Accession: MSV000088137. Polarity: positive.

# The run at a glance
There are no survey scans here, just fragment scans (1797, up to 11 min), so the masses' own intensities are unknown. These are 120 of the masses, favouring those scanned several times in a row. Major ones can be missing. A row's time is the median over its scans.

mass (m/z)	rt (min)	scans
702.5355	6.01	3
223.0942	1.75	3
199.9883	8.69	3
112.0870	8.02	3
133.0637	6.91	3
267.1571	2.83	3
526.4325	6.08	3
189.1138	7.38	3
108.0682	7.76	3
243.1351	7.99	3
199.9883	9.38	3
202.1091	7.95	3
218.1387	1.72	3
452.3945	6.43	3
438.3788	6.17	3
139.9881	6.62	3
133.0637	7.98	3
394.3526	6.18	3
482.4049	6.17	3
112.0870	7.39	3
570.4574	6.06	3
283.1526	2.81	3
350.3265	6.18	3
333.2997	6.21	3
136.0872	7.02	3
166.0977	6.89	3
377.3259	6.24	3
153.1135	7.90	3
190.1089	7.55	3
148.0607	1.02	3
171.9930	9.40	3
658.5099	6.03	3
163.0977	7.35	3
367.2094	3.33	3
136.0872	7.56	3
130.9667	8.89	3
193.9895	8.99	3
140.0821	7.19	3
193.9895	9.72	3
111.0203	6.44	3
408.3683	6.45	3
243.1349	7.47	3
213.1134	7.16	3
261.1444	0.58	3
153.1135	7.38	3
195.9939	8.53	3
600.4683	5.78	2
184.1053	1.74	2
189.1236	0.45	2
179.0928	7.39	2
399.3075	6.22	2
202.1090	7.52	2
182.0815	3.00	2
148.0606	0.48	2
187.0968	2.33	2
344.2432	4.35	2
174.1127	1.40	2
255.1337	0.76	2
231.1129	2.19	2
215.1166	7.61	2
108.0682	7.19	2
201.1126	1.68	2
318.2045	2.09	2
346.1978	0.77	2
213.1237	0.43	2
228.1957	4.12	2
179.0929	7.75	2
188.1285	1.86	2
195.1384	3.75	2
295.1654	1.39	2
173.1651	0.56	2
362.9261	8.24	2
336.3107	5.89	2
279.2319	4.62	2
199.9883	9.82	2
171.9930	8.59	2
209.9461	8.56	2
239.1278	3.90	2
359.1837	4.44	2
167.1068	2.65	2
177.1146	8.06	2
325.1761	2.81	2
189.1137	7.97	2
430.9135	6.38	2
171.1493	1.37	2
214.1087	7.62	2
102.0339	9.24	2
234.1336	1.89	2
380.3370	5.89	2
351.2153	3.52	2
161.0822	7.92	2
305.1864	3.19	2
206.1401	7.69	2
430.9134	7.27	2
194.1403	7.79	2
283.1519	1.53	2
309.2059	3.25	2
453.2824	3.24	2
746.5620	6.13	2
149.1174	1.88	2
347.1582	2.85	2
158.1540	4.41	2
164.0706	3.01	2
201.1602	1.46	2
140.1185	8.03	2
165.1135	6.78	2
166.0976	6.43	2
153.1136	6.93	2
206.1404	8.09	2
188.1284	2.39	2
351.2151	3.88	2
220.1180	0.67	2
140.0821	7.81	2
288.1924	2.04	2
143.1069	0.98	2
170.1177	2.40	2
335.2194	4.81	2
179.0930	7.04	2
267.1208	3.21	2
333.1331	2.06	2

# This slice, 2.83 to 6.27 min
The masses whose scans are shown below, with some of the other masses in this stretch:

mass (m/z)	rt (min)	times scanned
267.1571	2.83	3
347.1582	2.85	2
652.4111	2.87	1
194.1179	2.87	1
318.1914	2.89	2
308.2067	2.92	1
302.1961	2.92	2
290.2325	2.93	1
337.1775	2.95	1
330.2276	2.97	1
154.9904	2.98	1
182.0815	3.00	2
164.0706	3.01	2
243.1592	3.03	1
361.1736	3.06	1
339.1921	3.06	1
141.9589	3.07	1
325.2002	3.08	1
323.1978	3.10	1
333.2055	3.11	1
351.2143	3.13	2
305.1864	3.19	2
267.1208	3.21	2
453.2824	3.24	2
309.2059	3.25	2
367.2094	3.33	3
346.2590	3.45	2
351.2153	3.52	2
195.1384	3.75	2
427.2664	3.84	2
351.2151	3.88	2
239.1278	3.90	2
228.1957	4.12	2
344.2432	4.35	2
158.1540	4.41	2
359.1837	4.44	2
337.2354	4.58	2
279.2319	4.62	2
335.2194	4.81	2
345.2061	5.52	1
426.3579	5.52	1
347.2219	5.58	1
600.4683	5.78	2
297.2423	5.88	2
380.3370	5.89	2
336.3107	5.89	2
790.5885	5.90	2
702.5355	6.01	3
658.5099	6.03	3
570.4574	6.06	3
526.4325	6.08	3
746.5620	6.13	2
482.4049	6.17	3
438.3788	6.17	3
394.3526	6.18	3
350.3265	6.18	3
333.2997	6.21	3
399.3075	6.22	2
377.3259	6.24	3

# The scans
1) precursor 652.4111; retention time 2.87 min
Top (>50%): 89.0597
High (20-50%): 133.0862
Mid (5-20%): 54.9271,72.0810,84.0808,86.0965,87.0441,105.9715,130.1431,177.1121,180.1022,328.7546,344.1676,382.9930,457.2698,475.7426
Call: [M+NH4]+ of C28H58O15, probably HO-PEG14-OH, OCCOCCOCCOCCOCCOCCOCCOCCOCCOCCOCCOCCOCCOCCO. Likely class: Organooxygen compounds.
Possible structures for C28H58O15 [M+NH4]+ (probability): HO-PEG14-OH, OCCOCCOCCOCCOCCOCCOCCOCCOCCOCCOCCOCCOCCOCCO: 82%; other: 18%
Fragment ions: 87.0441 = C4H7O2+; 89.0597 = C4H9O2+ from *CCOCCO; 133.0862 = C6H13O3+ from *CCOCCOCCO; 177.1121 = C8H17O4+ from *CCOCCOCCOCCO; 180.1022 = C10H14NO2+

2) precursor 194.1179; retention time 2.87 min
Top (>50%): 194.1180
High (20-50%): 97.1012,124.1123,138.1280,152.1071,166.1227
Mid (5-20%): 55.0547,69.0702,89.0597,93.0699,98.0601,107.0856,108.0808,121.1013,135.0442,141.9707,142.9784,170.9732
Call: Best ion formula, uncertain: C11H16NO2+. This scan alone may not settle the call.
Fragment ions: 55.0547 = C4H7+; 69.0702 = C5H9+; 93.0699 = C7H9+; 97.1012 = C7H13+ (loss of C4H3NO2); 98.0601 = C5H8NO+ (loss of C6H8O); 107.0856 = C8H11+ (loss of C3H5NO2); 108.0808 = C7H10N+ (loss of C4H6O2); 121.1013 = C9H13+ (loss of C2H3NO2); 124.1123 = C8H14N+ (loss of C3H2O2); 135.0442 = C8H7O2+ (loss of C3H9N); 138.1280 = C9H16N+ (loss of C2O2); 152.1071 = C9H14NO+ (loss of C2H2O); 166.1227 = C10H16NO+ (loss of CO); 194.1180 = C11H16NO2+ (precursor)

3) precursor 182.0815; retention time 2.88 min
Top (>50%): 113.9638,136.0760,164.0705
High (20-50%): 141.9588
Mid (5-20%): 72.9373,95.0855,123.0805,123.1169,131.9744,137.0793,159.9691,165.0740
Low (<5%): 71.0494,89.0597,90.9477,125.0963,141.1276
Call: Ion C9H12NO3+, likely [M+H]+ of C9H11NO3; structure open.
Fragment ions: 95.0855 = C7H11+ (loss of C2HNO3); 123.0805 = C8H11O+ (loss of CHNO2); 136.0760 = C8H10NO+ (loss of CH2O2); 164.0705 = C9H10NO2+ (loss of H2O)

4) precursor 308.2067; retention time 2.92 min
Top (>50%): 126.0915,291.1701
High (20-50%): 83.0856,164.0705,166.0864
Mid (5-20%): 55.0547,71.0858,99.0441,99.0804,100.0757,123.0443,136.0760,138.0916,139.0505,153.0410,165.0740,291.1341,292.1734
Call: Best ion formula, uncertain: C14H30NO6+. This scan alone may not settle the call.
Fragment ions: 55.0547 = C4H7+; 71.0858 = C5H11+; 83.0856 = C6H11+; 99.0441 = C5H7O2+; 99.0804 = C6H11O+; 100.0757 = C5H10NO+; 123.0443 = C7H7O2+; 126.0915 = C7H12NO+; 136.0760 = C8H10NO+; 138.0916 = C8H12NO+; 164.0705 = C9H10NO2+; 166.0864 = C9H12NO2+

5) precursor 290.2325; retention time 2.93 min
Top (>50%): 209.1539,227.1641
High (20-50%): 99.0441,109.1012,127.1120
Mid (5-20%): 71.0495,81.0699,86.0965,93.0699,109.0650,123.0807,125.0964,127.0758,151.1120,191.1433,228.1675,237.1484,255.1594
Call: Ion C15H32NO4+, likely [M+NH4]+ of C15H28O4; structure open.
Fragment ions: 71.0495 = C4H7O+; 81.0699 = C6H9+; 93.0699 = C7H9+; 99.0441 = C5H7O2+; 109.0650 = C7H9O+; 109.1012 = C8H13+; 123.0807 = C8H11O+; 125.0964 = C8H13O+; 127.0758 = C7H11O2+; 127.1120 = C8H15O+; 151.1120 = C10H15O+; 191.1433 = C13H19O+; 209.1539 = C13H21O2+; 227.1641 = C13H23O3+

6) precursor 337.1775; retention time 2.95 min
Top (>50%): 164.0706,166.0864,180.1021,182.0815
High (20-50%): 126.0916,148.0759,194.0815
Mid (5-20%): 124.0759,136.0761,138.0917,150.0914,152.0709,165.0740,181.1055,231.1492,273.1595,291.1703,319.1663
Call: Precursor loses H2O to 319.1663. Low-mass fragments fit 152.0709 C8H10NO2+, 150.0914 C9H12NO+, 138.0917 C8H12NO+, 136.0761 C8H10NO+, 126.0916 C7H12NO+, 124.0759 C7H10NO+.

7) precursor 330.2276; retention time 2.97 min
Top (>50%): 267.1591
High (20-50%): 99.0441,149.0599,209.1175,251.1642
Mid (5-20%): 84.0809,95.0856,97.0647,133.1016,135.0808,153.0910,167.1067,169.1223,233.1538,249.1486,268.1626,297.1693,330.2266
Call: Ion C17H32NO5+, likely [M+NH4]+ of C17H28O5; structure open.
Possible structures for C17H28O5 [M+NH4]+ (probability): Arteether, CCOC1OC2OC3(C)CCC4C(C)CCC(C1C)C24OO3: 22%; other: 78%
Fragment ions: 95.0856 = C7H11+; 97.0647 = C6H9O+; 99.0441 = C5H7O2+; 133.1016 = C10H13+; 135.0808 = C9H11O+; 149.0599 = C9H9O2+; 153.0910 = C9H13O2+; 167.1067 = C10H15O2+; 169.1223 = C10H17O2+; 233.1538 = C15H21O2+; 249.1486 = C15H21O3+; 251.1642 = C15H23O3+; 267.1591 = C15H23O4+; 330.2266 = C17H32NO5+ (precursor)

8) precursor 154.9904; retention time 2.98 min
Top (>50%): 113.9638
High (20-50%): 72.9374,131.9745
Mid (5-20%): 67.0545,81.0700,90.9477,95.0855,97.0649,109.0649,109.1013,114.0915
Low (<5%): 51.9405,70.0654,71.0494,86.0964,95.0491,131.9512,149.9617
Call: Likely iron adduct ion: FeC4H7N2O+.

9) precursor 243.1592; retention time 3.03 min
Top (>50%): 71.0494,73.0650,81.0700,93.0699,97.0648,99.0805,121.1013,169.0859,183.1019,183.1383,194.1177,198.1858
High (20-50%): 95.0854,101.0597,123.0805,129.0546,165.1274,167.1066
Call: Ion C13H23O4+, likely [M+H]+ of C13H22O4; structure open.
Fragment ions: 71.0494 = C4H7O+; 73.0650 = C4H9O+; 81.0700 = C6H9+; 93.0699 = C7H9+; 95.0854 = C7H11+; 97.0648 = C6H9O+; 99.0805 = C6H11O+; 101.0597 = C5H9O2+; 121.1013 = C9H13+; 123.0805 = C8H11O+; 129.0546 = C6H9O3+; 165.1274 = C11H17O+ (loss of C2H6O3); 167.1066 = C10H15O2+ (loss of C3H8O2); 169.0859 = C9H13O3+ (loss of C4H10O); 183.1019 = C10H15O3+ (loss of C3H8O); 183.1383 = C11H19O2+ (loss of C2H4O2)

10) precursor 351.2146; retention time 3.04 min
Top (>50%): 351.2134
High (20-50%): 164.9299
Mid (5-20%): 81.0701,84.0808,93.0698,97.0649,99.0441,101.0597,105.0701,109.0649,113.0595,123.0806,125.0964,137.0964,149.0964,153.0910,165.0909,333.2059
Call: Low-mass fragments fit 149.0964 C10H13O+, 137.0964 C9H13O+, 125.0964 C8H13O+, 123.0806 C8H11O+, 113.0595 C6H9O2+, 109.0649 C7H9O+, 105.0701 C8H9+, 101.0597 C5H9O2+, 99.0441 C5H7O2+, 97.0649 C6H9O+, 93.0698 C7H9+, 84.0808 C5H10N+, 81.0701 C6H9+.

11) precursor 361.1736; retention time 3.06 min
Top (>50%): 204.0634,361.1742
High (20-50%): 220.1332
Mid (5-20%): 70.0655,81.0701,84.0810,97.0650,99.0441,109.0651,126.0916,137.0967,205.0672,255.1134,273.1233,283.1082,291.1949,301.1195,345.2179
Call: Low-mass fragments fit 137.0967 C9H13O+, 126.0916 C7H12NO+, 109.0651 C7H9O+, 99.0441 C5H7O2+, 97.0650 C6H9O+, 84.0810 C5H10N+, 81.0701 C6H9+, 70.0655 C4H8N+.

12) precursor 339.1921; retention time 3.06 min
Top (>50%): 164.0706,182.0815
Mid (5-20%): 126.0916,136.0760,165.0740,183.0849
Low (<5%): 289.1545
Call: Formula candidates: C17H27N2O5+, score 0.42. Low-mass fragments fit 136.0760 C8H10NO+, 126.0916 C7H12NO+.

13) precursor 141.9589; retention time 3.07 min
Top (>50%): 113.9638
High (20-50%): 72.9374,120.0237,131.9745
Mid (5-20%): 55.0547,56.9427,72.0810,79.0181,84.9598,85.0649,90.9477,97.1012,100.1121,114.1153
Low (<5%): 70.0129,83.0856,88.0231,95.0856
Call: Likely inorganic or metal-containing ion.

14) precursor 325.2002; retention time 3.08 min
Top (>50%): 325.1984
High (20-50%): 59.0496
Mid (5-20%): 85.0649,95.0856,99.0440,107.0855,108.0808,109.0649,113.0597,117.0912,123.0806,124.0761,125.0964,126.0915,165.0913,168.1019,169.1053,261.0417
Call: Low-mass fragments fit 165.0913 C10H13O2+, 126.0915 C7H12NO+, 125.0964 C8H13O+, 124.0761 C7H10NO+, 123.0806 C8H11O+, 117.0912 C6H13O2+, 113.0597 C6H9O2+, 109.0649 C7H9O+, 108.0808 C7H10N+, 107.0855 C8H11+, 99.0440 C5H7O2+, 95.0856 C7H11+, 85.0649 C5H9O+, 59.0496 C3H7O+.

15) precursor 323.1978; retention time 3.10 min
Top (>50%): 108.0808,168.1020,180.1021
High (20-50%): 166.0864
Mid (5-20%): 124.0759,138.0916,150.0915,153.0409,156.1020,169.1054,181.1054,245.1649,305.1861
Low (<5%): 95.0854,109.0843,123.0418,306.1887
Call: Best ion formula, uncertain: C17H27N2O4+.
Fragment ions: 95.0854 = C7H11+; 108.0808 = C7H10N+; 124.0759 = C7H10NO+; 138.0916 = C8H12NO+; 150.0915 = C9H12NO+; 156.1020 = C8H14NO2+; 166.0864 = C9H12NO2+; 168.1020 = C9H14NO2+; 180.1021 = C10H14NO2+; 245.1649 = C15H21N2O+ (loss of C2H6O3); 305.1861 = C17H25N2O3+ (loss of H2O)

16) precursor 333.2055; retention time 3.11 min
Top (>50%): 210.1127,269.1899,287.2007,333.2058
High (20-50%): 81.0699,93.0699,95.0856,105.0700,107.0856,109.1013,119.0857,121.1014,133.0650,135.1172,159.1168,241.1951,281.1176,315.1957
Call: Ion C20H29O4+, likely [M+H]+ of C20H28O4; structure open.
Possible structures for C20H28O4 [M+H]+ (probability): pinusolidic acid, C=C1CCC2C(C)(C(=O)O)CCCC2(C)C1CCC1=CCOC1=O: 9%; CC1CCC2(C)C(C(=O)O)=CCCC2C1(C)CCC1=CC(=O)OC1: 3%; other: 88%
Fragment ions: 81.0699 = C6H9+; 93.0699 = C7H9+; 95.0856 = C7H11+; 105.0700 = C8H9+; 107.0856 = C8H11+; 109.1013 = C8H13+; 119.0857 = C9H11+; 121.1014 = C9H13+; 133.0650 = C9H9O+; 135.1172 = C10H15+; 159.1168 = C12H15+; 241.1951 = C18H25+ (loss of C2H4O4); 269.1899 = C19H25O+ (loss of CH2O2 + H2O); 287.2007 = C19H27O2+ (loss of CH2O2); 315.1957 = C20H27O3+ (loss of H2O); 333.2058 = C20H29O4+ (precursor)

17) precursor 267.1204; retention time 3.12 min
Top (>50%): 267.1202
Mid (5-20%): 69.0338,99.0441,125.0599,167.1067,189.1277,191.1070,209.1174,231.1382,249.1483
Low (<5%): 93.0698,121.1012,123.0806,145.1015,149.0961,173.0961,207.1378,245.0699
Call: Ion C12H20NaO5+, likely [M+Na]+ of C12H20O5; structure open.
Fragment ions: 69.0338 = C4H5O+; 93.0698 = C7H9+; 99.0441 = C5H7O2+; 121.1012 = C9H13+; 123.0806 = C8H11O+; 125.0599 = C7H9O2+; 145.1015 = C11H13+; 149.0961 = C10H13O+; 167.1067 = C10H15O2+; 173.0961 = C12H13O+; 191.1070 = C12H15O2+; 209.1174 = C12H17O3+; 267.1202 = C12H20NaO5+ (precursor)

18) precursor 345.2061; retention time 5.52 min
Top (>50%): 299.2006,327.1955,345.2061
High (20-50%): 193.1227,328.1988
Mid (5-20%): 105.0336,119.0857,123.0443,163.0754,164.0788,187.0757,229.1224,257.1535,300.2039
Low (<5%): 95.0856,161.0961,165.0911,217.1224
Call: Tentative: 11-Nor-9-carboxy-.DELTA.9-THC (C21H28O4, [M+H]+), CCCCCc1cc(O)c2c(c1)OC(C)(C)C1CCC(C(=O)O)=CC21, or a close isomer. Compound class: Benzopyrans.
Fragment ions: 95.0856 = C7H11+; 119.0857 = C9H11+; 123.0443 = C7H7O2+; 161.0961 = C11H13O+; 165.0911 = C10H13O2+; 187.0757 = C12H11O2+; 193.1227 = C12H17O2+; 217.1224 = C14H17O2+; 229.1224 = C15H17O2+; 257.1535 = C17H21O2+ (loss of C4H8O2); 299.2006 = C20H27O2+ (loss of CH2O2); 327.1955 = C21H27O3+ (loss of H2O); 345.2061 = C21H29O4+ (precursor)

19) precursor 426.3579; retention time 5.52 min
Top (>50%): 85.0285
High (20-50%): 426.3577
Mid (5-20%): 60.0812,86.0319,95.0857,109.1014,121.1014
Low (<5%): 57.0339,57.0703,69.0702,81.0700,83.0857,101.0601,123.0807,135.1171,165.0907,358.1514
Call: Ion formula C25H48NO4+; adduct and structure open. Likely class: Fatty Acyls.
Fragment ions: 57.0339 = C3H5O+; 57.0703 = C4H9+; 60.0812 = C3H10N+; 81.0700 = C6H9+; 83.0857 = C6H11+; 85.0285 = C4H5O2+; 95.0857 = C7H11+; 109.1014 = C8H13+; 121.1014 = C9H13+; 426.3577 = C25H48NO4+ (precursor)

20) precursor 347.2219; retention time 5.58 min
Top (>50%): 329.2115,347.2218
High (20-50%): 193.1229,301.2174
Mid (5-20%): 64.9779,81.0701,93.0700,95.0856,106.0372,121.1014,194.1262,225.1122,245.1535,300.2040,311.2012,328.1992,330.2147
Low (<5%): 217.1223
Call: Ion formula C21H31O4+; adduct and structure open.
Fragment ions: 81.0701 = C6H9+; 93.0700 = C7H9+; 95.0856 = C7H11+; 121.1014 = C9H13+; 193.1229 = C12H17O2+; 217.1223 = C14H17O2+; 225.1122 = C12H17O4+; 245.1535 = C16H21O2+; 301.2174 = C20H29O2+ (loss of CH2O2); 311.2012 = C21H27O2+ (loss of 2 H2O); 329.2115 = C21H29O3+ (loss of H2O); 347.2218 = C21H31O4+ (precursor)

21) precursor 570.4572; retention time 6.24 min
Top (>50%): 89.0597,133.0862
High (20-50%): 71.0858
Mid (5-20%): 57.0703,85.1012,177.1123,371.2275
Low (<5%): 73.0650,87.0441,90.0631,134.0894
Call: Level 3: related to the [M+NH4]+ ion of Polidocanol, CCCCCCCCCCCCOCCOCCOCCOCCOCCOCCOCCOCCOCCO, with -CH2O (-30.0106 Da). 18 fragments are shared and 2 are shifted. Formula C29H60O9, [M+NH4]+. The scaffold is a hypothesis.
Fragment ions: 57.0703 = C4H9+; 71.0858 = C5H11+; 73.0650 = C4H9O+; 85.1012 = C6H13+; 87.0441 = C4H7O2+; 89.0597 = C4H9O2+; 133.0862 = C6H13O3+; 177.1123 = C8H17O4+

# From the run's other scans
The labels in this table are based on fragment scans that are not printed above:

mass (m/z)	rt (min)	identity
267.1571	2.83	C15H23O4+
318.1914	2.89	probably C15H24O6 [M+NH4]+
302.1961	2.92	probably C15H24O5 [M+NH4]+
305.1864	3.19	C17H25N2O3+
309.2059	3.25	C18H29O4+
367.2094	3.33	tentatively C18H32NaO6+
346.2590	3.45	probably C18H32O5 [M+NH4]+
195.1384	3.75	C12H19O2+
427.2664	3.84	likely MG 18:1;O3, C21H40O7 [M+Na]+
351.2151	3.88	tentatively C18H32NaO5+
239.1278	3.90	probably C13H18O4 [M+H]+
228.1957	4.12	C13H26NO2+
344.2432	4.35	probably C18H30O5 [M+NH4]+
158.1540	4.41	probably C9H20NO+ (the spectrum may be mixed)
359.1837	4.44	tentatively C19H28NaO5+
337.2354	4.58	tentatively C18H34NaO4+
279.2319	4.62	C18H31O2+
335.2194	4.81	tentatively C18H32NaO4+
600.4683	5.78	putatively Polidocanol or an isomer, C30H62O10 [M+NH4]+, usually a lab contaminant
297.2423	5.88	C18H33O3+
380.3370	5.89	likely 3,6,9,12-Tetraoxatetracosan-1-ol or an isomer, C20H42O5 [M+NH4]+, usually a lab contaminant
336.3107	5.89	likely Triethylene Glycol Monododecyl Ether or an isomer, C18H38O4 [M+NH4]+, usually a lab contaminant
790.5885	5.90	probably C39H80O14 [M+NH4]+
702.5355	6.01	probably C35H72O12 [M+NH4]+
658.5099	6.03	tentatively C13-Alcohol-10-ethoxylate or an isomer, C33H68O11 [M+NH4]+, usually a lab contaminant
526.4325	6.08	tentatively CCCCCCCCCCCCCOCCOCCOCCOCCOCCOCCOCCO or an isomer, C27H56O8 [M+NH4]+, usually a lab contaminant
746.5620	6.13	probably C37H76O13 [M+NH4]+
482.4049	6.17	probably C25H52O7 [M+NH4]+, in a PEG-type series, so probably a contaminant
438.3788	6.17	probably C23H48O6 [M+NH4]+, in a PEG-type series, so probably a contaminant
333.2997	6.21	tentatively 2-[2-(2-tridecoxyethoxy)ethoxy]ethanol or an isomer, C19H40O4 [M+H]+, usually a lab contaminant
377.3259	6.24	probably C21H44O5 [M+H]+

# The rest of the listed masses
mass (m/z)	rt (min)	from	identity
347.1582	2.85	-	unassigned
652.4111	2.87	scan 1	likely HO-PEG14-OH, C28H58O15 [M+NH4]+, usually a lab contaminant
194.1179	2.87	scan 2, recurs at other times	tentatively C11H16NO2+ (perhaps background, or a peak's tail)
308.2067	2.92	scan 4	tentatively C14H30NO6+
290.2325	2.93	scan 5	probably C15H28O4 [M+NH4]+
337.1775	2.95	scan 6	unassigned
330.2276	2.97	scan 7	probably C17H28O5 [M+NH4]+
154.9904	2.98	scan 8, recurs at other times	probably an iron adduct ion (perhaps background, or a peak's tail)
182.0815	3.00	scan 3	probably C9H11NO3 [M+H]+
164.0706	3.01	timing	probably [M+H-H2O]+ of the molecule that gives 182.0815 (C9H11NO3)
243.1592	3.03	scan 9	probably C13H22O4 [M+H]+
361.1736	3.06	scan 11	unassigned
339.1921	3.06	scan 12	unassigned
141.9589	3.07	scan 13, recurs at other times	probably an inorganic or metal-containing ion (perhaps background, or a peak's tail)
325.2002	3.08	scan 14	unassigned
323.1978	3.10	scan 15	tentatively C17H27N2O4+
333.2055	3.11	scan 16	probably C20H28O4 [M+H]+
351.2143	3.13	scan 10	unassigned
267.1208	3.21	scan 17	probably C12H20O5 [M+Na]+
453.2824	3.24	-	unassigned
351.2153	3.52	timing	probably [M+Na]+ of the molecule that gives 346.2590 (C18H32O5)
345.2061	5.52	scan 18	tentatively 11-Nor-9-carboxy-.DELTA.9-THC or an isomer, C21H28O4 [M+H]+
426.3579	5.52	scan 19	C25H48NO4+
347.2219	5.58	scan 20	C21H31O4+
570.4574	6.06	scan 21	probably C29H60O9 [M+NH4]+, in a PEG-type series, so probably a contaminant
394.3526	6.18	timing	probably [M+NH4]+ of the molecule that gives 377.3259 (C21H44O5)
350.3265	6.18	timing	probably [M+NH4]+ of the molecule that gives 333.2997 (tentatively 2-[2-(2-tridecoxyethoxy)ethoxy]ethanol or an isomer), usually a lab contaminant
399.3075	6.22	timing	probably [M+Na]+ of the molecule that gives 377.3259 (C21H44O5)

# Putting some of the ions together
- At 3.00 min, 2 masses probably come from one molecule, C9H11NO3: 182.0815 [M+H]+ and 164.0706 [M+H-H2O]+.
- At 3.45 min, 2 masses probably come from one molecule, C18H32O5: 346.2590 [M+NH4]+ and 351.2153 [M+Na]+.
- At 6.21 min, 2 masses probably come from one molecule, tentatively 2-[2-(2-tridecoxyethoxy)ethoxy]ethanol or an isomer (C19H40O4), usually a lab contaminant: 333.2997 [M+H]+ and 350.3265 [M+NH4]+.
- At 6.24 min, 3 masses probably come from one molecule, C21H44O5: 377.3259 [M+H]+, 399.3075 [M+Na]+ and 394.3526 [M+NH4]+.